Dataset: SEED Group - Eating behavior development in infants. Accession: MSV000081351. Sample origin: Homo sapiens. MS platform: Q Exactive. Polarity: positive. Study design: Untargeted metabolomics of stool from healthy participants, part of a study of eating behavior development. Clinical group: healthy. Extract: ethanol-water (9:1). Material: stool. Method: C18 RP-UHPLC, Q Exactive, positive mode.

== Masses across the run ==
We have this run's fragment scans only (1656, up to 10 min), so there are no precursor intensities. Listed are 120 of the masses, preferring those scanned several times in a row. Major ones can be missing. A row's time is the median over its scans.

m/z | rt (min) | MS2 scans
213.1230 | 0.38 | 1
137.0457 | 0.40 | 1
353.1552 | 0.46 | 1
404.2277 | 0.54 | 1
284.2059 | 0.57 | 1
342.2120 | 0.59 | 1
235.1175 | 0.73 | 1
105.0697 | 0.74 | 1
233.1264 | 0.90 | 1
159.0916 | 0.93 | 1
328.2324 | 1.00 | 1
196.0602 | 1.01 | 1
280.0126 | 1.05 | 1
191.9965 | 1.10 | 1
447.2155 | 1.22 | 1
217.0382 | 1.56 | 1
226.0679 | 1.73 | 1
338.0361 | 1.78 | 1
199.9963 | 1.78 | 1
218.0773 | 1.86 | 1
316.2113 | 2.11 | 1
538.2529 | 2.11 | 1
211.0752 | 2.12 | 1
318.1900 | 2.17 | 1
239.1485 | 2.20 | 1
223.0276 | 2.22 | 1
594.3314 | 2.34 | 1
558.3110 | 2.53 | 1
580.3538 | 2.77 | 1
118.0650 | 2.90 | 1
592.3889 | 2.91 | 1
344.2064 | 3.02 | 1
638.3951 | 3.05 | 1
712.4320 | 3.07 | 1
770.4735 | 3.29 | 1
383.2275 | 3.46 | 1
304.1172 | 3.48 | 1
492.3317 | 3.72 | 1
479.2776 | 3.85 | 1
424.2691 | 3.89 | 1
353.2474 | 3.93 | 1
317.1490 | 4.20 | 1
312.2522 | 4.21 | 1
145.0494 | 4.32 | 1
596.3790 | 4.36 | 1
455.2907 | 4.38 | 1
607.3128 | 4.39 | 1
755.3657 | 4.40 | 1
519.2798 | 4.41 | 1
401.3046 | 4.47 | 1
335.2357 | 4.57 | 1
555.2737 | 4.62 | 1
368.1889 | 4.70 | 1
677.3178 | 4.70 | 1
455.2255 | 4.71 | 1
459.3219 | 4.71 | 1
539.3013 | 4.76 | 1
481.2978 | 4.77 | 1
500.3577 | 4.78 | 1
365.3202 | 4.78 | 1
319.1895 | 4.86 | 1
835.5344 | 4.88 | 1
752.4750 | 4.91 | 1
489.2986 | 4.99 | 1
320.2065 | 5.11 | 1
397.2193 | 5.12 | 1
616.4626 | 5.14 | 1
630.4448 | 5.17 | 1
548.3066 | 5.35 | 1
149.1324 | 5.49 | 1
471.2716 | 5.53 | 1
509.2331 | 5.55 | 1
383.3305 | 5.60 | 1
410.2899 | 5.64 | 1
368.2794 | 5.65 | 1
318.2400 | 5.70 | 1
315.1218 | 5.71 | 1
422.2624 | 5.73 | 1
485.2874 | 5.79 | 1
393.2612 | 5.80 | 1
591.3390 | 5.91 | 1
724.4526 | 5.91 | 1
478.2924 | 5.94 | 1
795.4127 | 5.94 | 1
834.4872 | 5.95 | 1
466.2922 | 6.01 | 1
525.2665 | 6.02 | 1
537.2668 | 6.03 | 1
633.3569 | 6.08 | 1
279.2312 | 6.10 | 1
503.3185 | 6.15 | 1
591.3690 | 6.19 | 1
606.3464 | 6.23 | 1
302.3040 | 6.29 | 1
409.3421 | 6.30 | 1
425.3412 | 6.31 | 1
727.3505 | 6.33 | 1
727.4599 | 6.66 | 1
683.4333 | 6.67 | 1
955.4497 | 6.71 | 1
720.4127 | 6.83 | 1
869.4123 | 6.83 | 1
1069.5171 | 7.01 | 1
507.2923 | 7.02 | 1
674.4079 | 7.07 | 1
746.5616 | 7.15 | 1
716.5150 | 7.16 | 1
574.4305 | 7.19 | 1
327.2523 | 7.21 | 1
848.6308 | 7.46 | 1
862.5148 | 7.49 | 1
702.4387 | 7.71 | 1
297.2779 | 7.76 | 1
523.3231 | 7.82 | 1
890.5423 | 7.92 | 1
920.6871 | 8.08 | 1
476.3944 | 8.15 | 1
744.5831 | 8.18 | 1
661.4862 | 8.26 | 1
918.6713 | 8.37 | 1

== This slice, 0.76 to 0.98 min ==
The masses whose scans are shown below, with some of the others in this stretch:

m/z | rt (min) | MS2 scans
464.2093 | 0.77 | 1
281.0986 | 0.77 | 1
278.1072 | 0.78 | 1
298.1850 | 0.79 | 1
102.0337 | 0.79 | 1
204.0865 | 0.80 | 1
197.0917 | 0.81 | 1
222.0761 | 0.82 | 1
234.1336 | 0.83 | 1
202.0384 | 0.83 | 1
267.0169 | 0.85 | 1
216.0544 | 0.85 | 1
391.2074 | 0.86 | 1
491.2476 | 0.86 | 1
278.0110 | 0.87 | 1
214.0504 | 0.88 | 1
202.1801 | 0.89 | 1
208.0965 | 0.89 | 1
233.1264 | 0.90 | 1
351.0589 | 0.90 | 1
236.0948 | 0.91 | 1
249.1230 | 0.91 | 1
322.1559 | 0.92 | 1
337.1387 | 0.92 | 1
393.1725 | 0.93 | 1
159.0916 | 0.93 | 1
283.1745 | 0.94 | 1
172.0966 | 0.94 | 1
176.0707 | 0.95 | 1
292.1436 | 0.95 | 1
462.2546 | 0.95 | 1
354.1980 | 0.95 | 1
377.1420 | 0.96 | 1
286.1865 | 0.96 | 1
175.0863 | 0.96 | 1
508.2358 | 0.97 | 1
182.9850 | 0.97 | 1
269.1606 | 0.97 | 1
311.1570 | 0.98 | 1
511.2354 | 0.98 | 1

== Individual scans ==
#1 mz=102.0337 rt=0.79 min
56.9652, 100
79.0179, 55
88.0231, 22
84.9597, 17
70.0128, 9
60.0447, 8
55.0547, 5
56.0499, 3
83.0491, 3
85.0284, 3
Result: No confident match or formula.

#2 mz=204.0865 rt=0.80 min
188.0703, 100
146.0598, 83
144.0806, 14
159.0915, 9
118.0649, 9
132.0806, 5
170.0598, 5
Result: The ion is C8H14NO5+. This scan alone may not settle the call. Some main peaks are unassigned, so the spectrum may be mixed.

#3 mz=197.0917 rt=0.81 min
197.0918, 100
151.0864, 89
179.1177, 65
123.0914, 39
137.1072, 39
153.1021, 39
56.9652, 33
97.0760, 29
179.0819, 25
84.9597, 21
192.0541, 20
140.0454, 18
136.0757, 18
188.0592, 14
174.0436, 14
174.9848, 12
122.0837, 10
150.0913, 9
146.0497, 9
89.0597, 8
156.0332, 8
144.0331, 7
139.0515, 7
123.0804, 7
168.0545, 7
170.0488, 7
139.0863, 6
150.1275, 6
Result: C9H13N2O3+; most likely C9H12N2O3 as [M+H]+. No structure assigned. Estimated probability 0.78.
Peak formulas, by exact mass:
  197.0918 = C9H13N2O3+ (precursor)
  179.0819 = C9H11N2O2+
  153.1021 = C8H13N2O+
  151.0864 = C8H11N2O+
  139.0863 = C7H11N2O+
  136.0757 = C8H10NO+
  123.0914 = C7H11N2+
  123.0804 = C8H11O+
  122.0837 = C7H10N2+•
  97.0760 = C5H9N2+
  89.0597 = C4H9O2+
Candidates for C9H12N2O3 [M+H]+, with the chance of each:
  6-(2-methylpropyl)-2-oxo-1H-pyrimidine-4-carboxylic acid, CC(C)Cc1cc(C(=O)O)nc(=O)[nH]1 (0.08)
  COc1ncc(C)nc1C(C)C(=O)O (in silico) (0.04)
  none of these (0.88)

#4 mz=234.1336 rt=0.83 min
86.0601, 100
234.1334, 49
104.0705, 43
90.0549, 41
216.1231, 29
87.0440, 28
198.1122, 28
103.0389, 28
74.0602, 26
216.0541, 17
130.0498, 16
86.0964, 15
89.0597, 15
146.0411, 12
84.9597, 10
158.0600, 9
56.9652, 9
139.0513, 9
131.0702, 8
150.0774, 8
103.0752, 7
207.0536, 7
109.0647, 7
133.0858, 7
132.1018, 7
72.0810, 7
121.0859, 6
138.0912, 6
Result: Likely Hopantenic acid, CC(C)(CO)C(O)C(=O)NCCCC(=O)O (C10H19NO5, [M+H]+). Estimated probability 0.78.
Peak formulas, by exact mass:
  234.1334 = C10H20NO5+ (precursor)
  216.1231 = C10H18NO4+
  198.1122 = C10H16NO3+
  138.0912 = C8H12NO+
  132.1018 = C6H14NO2+
  131.0702 = C6H11O3+ (piece *C(=O)C(O)C(C)(C)CO)
  130.0498 = C5H8NO3+ (piece *C(=O)NCCCC(=O)O)
  121.0859 = C5H13O3+
  109.0647 = C7H9O+
  104.0705 = C4H10NO2+ (piece *NCCCC(=O)O)
  103.0752 = C5H11O2+ (piece *C(O)C(C)(C)CO)
  103.0389 = C4H7O3+
  90.0549 = C3H8NO2+
  89.0597 = C4H9O2+ (piece *CCCC(=O)O)
  87.0440 = C4H7O2+ (piece *CCCC(=O)O)
  86.0964 = C5H12N+
  86.0601 = C4H8NO+
  74.0602 = C3H8NO+
  72.0810 = C4H10N+
Candidates for C10H19NO5 [M+H]+, with the chance of each:
  Hopantenic acid, CC(C)(CO)C(O)C(=O)NCCCC(=O)O (0.78)
  none of these (0.22)

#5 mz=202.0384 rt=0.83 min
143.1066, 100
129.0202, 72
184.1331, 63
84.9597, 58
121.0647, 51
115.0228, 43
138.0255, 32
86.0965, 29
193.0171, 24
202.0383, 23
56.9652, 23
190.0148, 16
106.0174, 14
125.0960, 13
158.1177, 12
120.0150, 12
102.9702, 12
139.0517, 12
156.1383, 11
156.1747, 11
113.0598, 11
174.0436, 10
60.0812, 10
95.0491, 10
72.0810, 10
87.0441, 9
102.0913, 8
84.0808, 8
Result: Mass differences fit CO to 174.0436. Small ions: 113.0598 C6H9O2+, 95.0491 C6H7O+, 87.0441 C4H7O2+, 60.0812 C3H10N+.

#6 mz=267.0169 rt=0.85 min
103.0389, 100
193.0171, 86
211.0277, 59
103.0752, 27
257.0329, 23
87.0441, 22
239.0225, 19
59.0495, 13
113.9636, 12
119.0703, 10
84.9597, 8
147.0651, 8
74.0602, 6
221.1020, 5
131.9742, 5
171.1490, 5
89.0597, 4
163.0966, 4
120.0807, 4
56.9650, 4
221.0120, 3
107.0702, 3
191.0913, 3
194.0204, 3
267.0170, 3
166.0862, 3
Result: Likely metal adduct ion. This scan alone may not settle the call. Estimated probability 0.87.

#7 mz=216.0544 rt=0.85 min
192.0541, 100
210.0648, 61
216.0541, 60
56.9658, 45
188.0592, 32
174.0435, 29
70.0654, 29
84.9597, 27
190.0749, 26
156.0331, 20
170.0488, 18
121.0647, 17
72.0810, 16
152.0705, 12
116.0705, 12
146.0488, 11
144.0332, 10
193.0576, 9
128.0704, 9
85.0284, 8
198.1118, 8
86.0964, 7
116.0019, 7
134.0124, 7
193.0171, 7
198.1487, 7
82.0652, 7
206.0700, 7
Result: Likely calcium adduct ion: CaC7H14NO4+. Estimated probability 0.76.

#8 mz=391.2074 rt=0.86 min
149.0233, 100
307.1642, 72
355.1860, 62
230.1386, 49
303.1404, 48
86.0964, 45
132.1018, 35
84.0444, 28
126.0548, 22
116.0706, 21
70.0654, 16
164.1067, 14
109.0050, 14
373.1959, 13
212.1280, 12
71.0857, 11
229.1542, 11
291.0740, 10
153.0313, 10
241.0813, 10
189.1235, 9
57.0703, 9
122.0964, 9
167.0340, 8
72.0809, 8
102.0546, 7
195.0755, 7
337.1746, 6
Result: C17H31N2O8+; most likely C17H30N2O8 as [M+H]+. No structure assigned. Estimated probability 0.87. Likely class: Carboxylic acids and derivatives. This scan alone may not settle the call.
Peak formulas, by exact mass:
  373.1959 = C17H29N2O7+
  355.1860 = C17H27N2O6+
  337.1746 = C17H25N2O5+
  307.1642 = C16H23N2O4+
  230.1386 = C11H20NO4+
  229.1542 = C11H21N2O3+
  212.1280 = C11H18NO3+
  195.0755 = C9H11N2O3+
  189.1235 = C8H17N2O3+
  167.0340 = C8H7O4+
  164.1067 = C10H14NO+
  149.0233 = C8H5O3+
  132.1018 = C6H14NO2+
  126.0548 = C6H8NO2+
  122.0964 = C8H12N+
  116.0706 = C5H10NO2+
  102.0546 = C4H8NO2+
  86.0964 = C5H12N+
  84.0444 = C4H6NO+
  72.0809 = C4H10N+
  71.0857 = C5H11+
  70.0654 = C4H8N+
  57.0703 = C4H9+
Candidates for C17H30N2O8 [M+H]+, with the chance of each:
  CC(C)CC(NCC(=O)C(O)C(O)C(O)CO)C(=O)N1CCCC1C(=O)O (in silico) (0.12)
  none of these (0.88)

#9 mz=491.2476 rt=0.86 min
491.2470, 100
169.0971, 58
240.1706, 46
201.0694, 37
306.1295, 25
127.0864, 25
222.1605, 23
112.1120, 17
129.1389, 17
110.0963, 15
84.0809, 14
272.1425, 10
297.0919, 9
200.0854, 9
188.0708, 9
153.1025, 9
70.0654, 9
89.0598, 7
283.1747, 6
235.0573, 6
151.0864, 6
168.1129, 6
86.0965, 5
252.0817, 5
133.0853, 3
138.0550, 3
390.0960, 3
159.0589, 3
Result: Small ions: 169.0971 C8H13N2O2+, 168.1129 C8H14N3O+, 153.1025 C8H13N2O+, 151.0864 C8H11N2O+, 138.0550 C7H8NO2+, 129.1389 C7H17N2+, 127.0864 C6H11N2O+, 112.1120 C7H14N+, 110.0963 C7H12N+, 89.0598 C4H9O2+, 86.0965 C5H12N+, 84.0809 C5H10N+, 70.0654 C4H8N+. Commonly read as 84.0809 (lysine or pipecolate immonium), though other structures fit.

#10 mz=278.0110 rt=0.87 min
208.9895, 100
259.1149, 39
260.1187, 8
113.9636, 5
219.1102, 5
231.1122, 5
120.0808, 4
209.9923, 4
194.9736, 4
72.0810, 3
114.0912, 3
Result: Likely iron adduct ion: FeC8H15N2O3Cl+. Estimated probability 0.78.

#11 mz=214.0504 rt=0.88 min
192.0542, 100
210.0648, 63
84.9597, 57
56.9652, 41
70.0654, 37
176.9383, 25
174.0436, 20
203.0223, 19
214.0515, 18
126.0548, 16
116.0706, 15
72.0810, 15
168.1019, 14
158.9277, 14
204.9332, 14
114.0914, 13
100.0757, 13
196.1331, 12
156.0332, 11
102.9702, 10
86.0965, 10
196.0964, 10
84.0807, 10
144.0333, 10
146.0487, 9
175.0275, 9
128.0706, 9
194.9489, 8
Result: The ion is C7H13NNaO3S+. This ion alone may not settle the call. Some main peaks are unassigned, so the spectrum may be mixed.

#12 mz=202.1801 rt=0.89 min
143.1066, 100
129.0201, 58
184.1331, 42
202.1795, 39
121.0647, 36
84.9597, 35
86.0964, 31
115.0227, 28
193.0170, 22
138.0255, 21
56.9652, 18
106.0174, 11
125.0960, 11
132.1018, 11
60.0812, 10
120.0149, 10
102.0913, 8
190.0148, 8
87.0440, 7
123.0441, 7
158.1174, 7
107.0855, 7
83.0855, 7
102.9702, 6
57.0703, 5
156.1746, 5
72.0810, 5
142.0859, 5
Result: The ion is C11H24NO2+. Some main peaks are unassigned, so the spectrum may be mixed.

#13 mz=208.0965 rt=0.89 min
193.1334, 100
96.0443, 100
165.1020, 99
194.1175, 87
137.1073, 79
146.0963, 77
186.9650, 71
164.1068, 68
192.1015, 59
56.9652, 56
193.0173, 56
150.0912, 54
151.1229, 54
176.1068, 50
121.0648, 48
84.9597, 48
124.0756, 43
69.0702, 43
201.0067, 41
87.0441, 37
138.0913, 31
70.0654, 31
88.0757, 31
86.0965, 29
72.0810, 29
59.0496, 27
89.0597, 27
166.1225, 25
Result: C11H14NO3+; most likely C11H13NO3 as [M+H]+. No structure assigned.

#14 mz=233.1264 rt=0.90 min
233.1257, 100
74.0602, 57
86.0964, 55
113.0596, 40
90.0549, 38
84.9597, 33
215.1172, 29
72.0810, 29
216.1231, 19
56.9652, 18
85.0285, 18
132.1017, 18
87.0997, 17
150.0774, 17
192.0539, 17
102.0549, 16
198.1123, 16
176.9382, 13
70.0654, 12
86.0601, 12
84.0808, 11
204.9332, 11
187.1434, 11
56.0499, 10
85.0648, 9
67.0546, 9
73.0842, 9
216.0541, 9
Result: The ion is C11H18N2NaO2+. This ion alone may not settle the call. Estimated probability 0.90.
Peak formulas, by exact mass:
  233.1257 = C11H18N2NaO2+ (precursor)
  216.1231 = C11H17N2NaO+•
  132.1017 = C6H14NO2+
  113.0596 = C6H9O2+
  102.0549 = C4H8NO2+
  90.0549 = C3H8NO2+
  86.0964 = C5H12N+
  86.0601 = C4H8NO+
  85.0648 = C5H9O+
  85.0285 = C4H5O2+
  84.0808 = C5H10N+
  74.0602 = C3H8NO+
  72.0810 = C4H10N+
  70.0654 = C4H8N+
  67.0546 = C5H7+
  56.0499 = C3H6N+

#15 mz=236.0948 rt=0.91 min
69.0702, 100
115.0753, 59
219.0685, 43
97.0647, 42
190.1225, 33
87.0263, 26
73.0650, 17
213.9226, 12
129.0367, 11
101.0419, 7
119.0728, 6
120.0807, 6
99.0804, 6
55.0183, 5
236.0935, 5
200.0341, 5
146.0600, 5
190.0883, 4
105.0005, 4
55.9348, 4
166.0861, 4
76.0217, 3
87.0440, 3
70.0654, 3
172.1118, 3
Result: The ion is C9H18NO4S+. Estimated probability 1.00. Likely class: Carboxylic acids and derivatives.
Peak formulas, by exact mass:
  236.0935 = C9H18NO4S+ (precursor)
  219.0685 = C9H15O4S+
  146.0600 = C9H8NO+
  129.0367 = C6H9OS+
  120.0807 = C8H10N+
  115.0753 = C6H11O2+
  105.0005 = C3H5O2S+
  101.0419 = C5H9S+
  99.0804 = C6H11O+
  97.0647 = C6H9O+
  87.0263 = C4H7S+
  73.0650 = C4H9O+
  69.0702 = C5H9+
  55.0183 = C3H3O+

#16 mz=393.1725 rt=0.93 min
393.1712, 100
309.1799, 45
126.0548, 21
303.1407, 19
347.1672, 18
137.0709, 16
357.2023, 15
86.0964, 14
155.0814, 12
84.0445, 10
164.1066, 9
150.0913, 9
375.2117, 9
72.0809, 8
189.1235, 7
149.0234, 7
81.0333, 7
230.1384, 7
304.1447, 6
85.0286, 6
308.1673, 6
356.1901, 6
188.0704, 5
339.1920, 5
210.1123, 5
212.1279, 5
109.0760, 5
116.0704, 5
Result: Mass differences fit CH2O2 to 347.1672. Small ions: 155.0814 C7H11N2O2+, 150.0913 C9H12NO+, 137.0709 C7H9N2O+, 126.0548 C6H8NO2+, 116.0704 C5H10NO2+, 109.0760 C6H9N2+, 86.0964 C5H12N+, 85.0286 C4H5O2+, 84.0445 C4H6NO+, 81.0333 C5H5O+, 72.0809 C4H10N+. Commonly read as 86.0964 (leucine or isoleucine immonium), 84.0445 (glutamate or glutamine fragment), though other structures fit.

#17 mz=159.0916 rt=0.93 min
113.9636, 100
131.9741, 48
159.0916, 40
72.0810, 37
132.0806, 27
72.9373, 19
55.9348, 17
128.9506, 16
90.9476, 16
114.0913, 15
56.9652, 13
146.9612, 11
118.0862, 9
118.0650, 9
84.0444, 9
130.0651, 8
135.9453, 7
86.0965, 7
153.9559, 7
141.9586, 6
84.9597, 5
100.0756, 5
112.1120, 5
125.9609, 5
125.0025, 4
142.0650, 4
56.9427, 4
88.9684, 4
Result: Ion formula probably C10H11N2+. Some main peaks are unassigned, so the spectrum may be mixed.

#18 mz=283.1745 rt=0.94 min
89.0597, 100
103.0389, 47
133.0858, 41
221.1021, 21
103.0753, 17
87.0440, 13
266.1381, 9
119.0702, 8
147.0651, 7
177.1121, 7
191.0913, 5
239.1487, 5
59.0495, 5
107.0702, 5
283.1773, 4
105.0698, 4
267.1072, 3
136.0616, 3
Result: Likely Hexaethylene glycol, OCCOCCOCCOCCOCCOCCO (C12H26O7, [M+H]+). Estimated probability 0.72. Likely class: Organooxygen compounds.
Peak formulas, by exact mass:
  283.1773 = C12H27O7+ (precursor)
  239.1487 = C10H23O6+
  221.1021 = C9H17O6+
  177.1121 = C8H17O4+ (piece *CCOCCOCCOCCO)
  147.0651 = C6H11O4+
  119.0702 = C5H11O3+ (piece *COCCOCCO)
  107.0702 = C4H11O3+ (piece *OCCOCCO)
  103.0753 = C5H11O2+
  103.0389 = C4H7O3+
  89.0597 = C4H9O2+ (piece *CCOCCO)
  87.0440 = C4H7O2+
  59.0495 = C3H7O+
Candidates for C12H26O7 [M+H]+, with the chance of each:
  Hexaethylene glycol, OCCOCCOCCOCCOCCOCCO (0.72)
  none of these (0.28)

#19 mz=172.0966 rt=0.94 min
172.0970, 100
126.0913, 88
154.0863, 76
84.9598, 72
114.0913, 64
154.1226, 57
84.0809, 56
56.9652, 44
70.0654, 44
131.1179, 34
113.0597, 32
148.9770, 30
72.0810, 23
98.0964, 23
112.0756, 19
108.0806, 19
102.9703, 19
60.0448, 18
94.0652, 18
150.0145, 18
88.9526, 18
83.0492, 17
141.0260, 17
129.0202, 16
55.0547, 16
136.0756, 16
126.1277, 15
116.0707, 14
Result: C8H14NO3+; most likely C8H13NO3 as [M+H]+. No structure assigned. Estimated probability 0.80.
Peak formulas, by exact mass:
  172.0970 = C8H14NO3+ (precursor)
  154.0863 = C8H12NO2+
  136.0756 = C8H10NO+
  126.0913 = C7H12NO+
  116.0707 = C5H10NO2+
  114.0913 = C6H12NO+
  113.0597 = C6H9O2+
  112.0756 = C6H10NO+
  108.0806 = C7H10N+
  98.0964 = C6H12N+
  94.0652 = C6H8N+
  84.0809 = C5H10N+
  83.0492 = C5H7O+
  72.0810 = C4H10N+
  70.0654 = C4H8N+
  60.0448 = C2H6NO+
  55.0547 = C4H7+

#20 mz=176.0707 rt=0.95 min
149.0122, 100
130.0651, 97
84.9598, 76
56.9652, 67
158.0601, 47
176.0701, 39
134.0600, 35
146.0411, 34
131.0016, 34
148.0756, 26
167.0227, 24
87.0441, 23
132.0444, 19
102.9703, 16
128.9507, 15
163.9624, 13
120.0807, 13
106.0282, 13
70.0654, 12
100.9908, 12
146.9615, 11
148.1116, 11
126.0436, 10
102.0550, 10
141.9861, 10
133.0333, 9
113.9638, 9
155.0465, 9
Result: C10H10NO2+; most likely C10H9NO2 as [M+H]+. No structure assigned.

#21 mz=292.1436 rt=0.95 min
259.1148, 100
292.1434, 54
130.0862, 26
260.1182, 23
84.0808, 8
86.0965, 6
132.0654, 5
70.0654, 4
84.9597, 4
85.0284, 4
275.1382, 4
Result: Small ions: 130.0862 C6H12NO2+, 86.0965 C5H12N+, 84.0808 C5H10N+.

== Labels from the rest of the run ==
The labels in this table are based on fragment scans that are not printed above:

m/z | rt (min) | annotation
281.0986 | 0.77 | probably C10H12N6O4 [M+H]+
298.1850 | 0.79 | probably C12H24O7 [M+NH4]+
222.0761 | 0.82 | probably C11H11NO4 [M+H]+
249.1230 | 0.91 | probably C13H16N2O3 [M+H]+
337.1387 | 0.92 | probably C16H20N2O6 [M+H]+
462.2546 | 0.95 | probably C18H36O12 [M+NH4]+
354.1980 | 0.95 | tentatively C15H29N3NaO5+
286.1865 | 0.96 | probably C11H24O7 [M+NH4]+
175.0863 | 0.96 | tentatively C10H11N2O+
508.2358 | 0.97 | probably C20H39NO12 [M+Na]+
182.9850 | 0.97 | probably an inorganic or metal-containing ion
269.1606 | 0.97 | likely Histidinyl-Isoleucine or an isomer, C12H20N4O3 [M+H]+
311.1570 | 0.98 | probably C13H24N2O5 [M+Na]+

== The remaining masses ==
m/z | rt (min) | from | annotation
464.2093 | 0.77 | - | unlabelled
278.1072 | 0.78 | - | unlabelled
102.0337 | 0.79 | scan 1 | unlabelled
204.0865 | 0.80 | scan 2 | probably C8H14NO5+ (the spectrum may be mixed)
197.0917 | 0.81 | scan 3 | probably C9H12N2O3 [M+H]+
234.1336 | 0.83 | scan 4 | likely Hopantenic acid, C10H19NO5 [M+H]+
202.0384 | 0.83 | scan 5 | unlabelled
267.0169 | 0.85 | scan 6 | probably a metal adduct ion
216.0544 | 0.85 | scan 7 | probably a calcium adduct ion
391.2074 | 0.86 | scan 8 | probably C17H30N2O8 [M+H]+
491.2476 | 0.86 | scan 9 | unlabelled
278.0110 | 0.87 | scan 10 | probably an iron adduct ion
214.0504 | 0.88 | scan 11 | probably C7H13NNaO3S+ (the spectrum may be mixed)
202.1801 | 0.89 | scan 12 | probably C11H24NO2+ (the spectrum may be mixed)
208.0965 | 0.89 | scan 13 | probably C11H13NO3 [M+H]+
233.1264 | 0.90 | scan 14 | probably C11H18N2NaO2+
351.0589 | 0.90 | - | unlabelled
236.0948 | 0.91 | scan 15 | C9H18NO4S+
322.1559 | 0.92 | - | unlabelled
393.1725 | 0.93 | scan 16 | unlabelled
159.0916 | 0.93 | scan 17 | tentatively C10H11N2+ (the spectrum may be mixed)
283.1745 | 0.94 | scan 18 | likely Hexaethylene glycol, C12H26O7 [M+H]+, usually a lab contaminant
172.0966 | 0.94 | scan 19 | probably C8H13NO3 [M+H]+
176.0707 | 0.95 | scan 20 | probably C10H9NO2 [M+H]+
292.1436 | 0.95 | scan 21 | unlabelled
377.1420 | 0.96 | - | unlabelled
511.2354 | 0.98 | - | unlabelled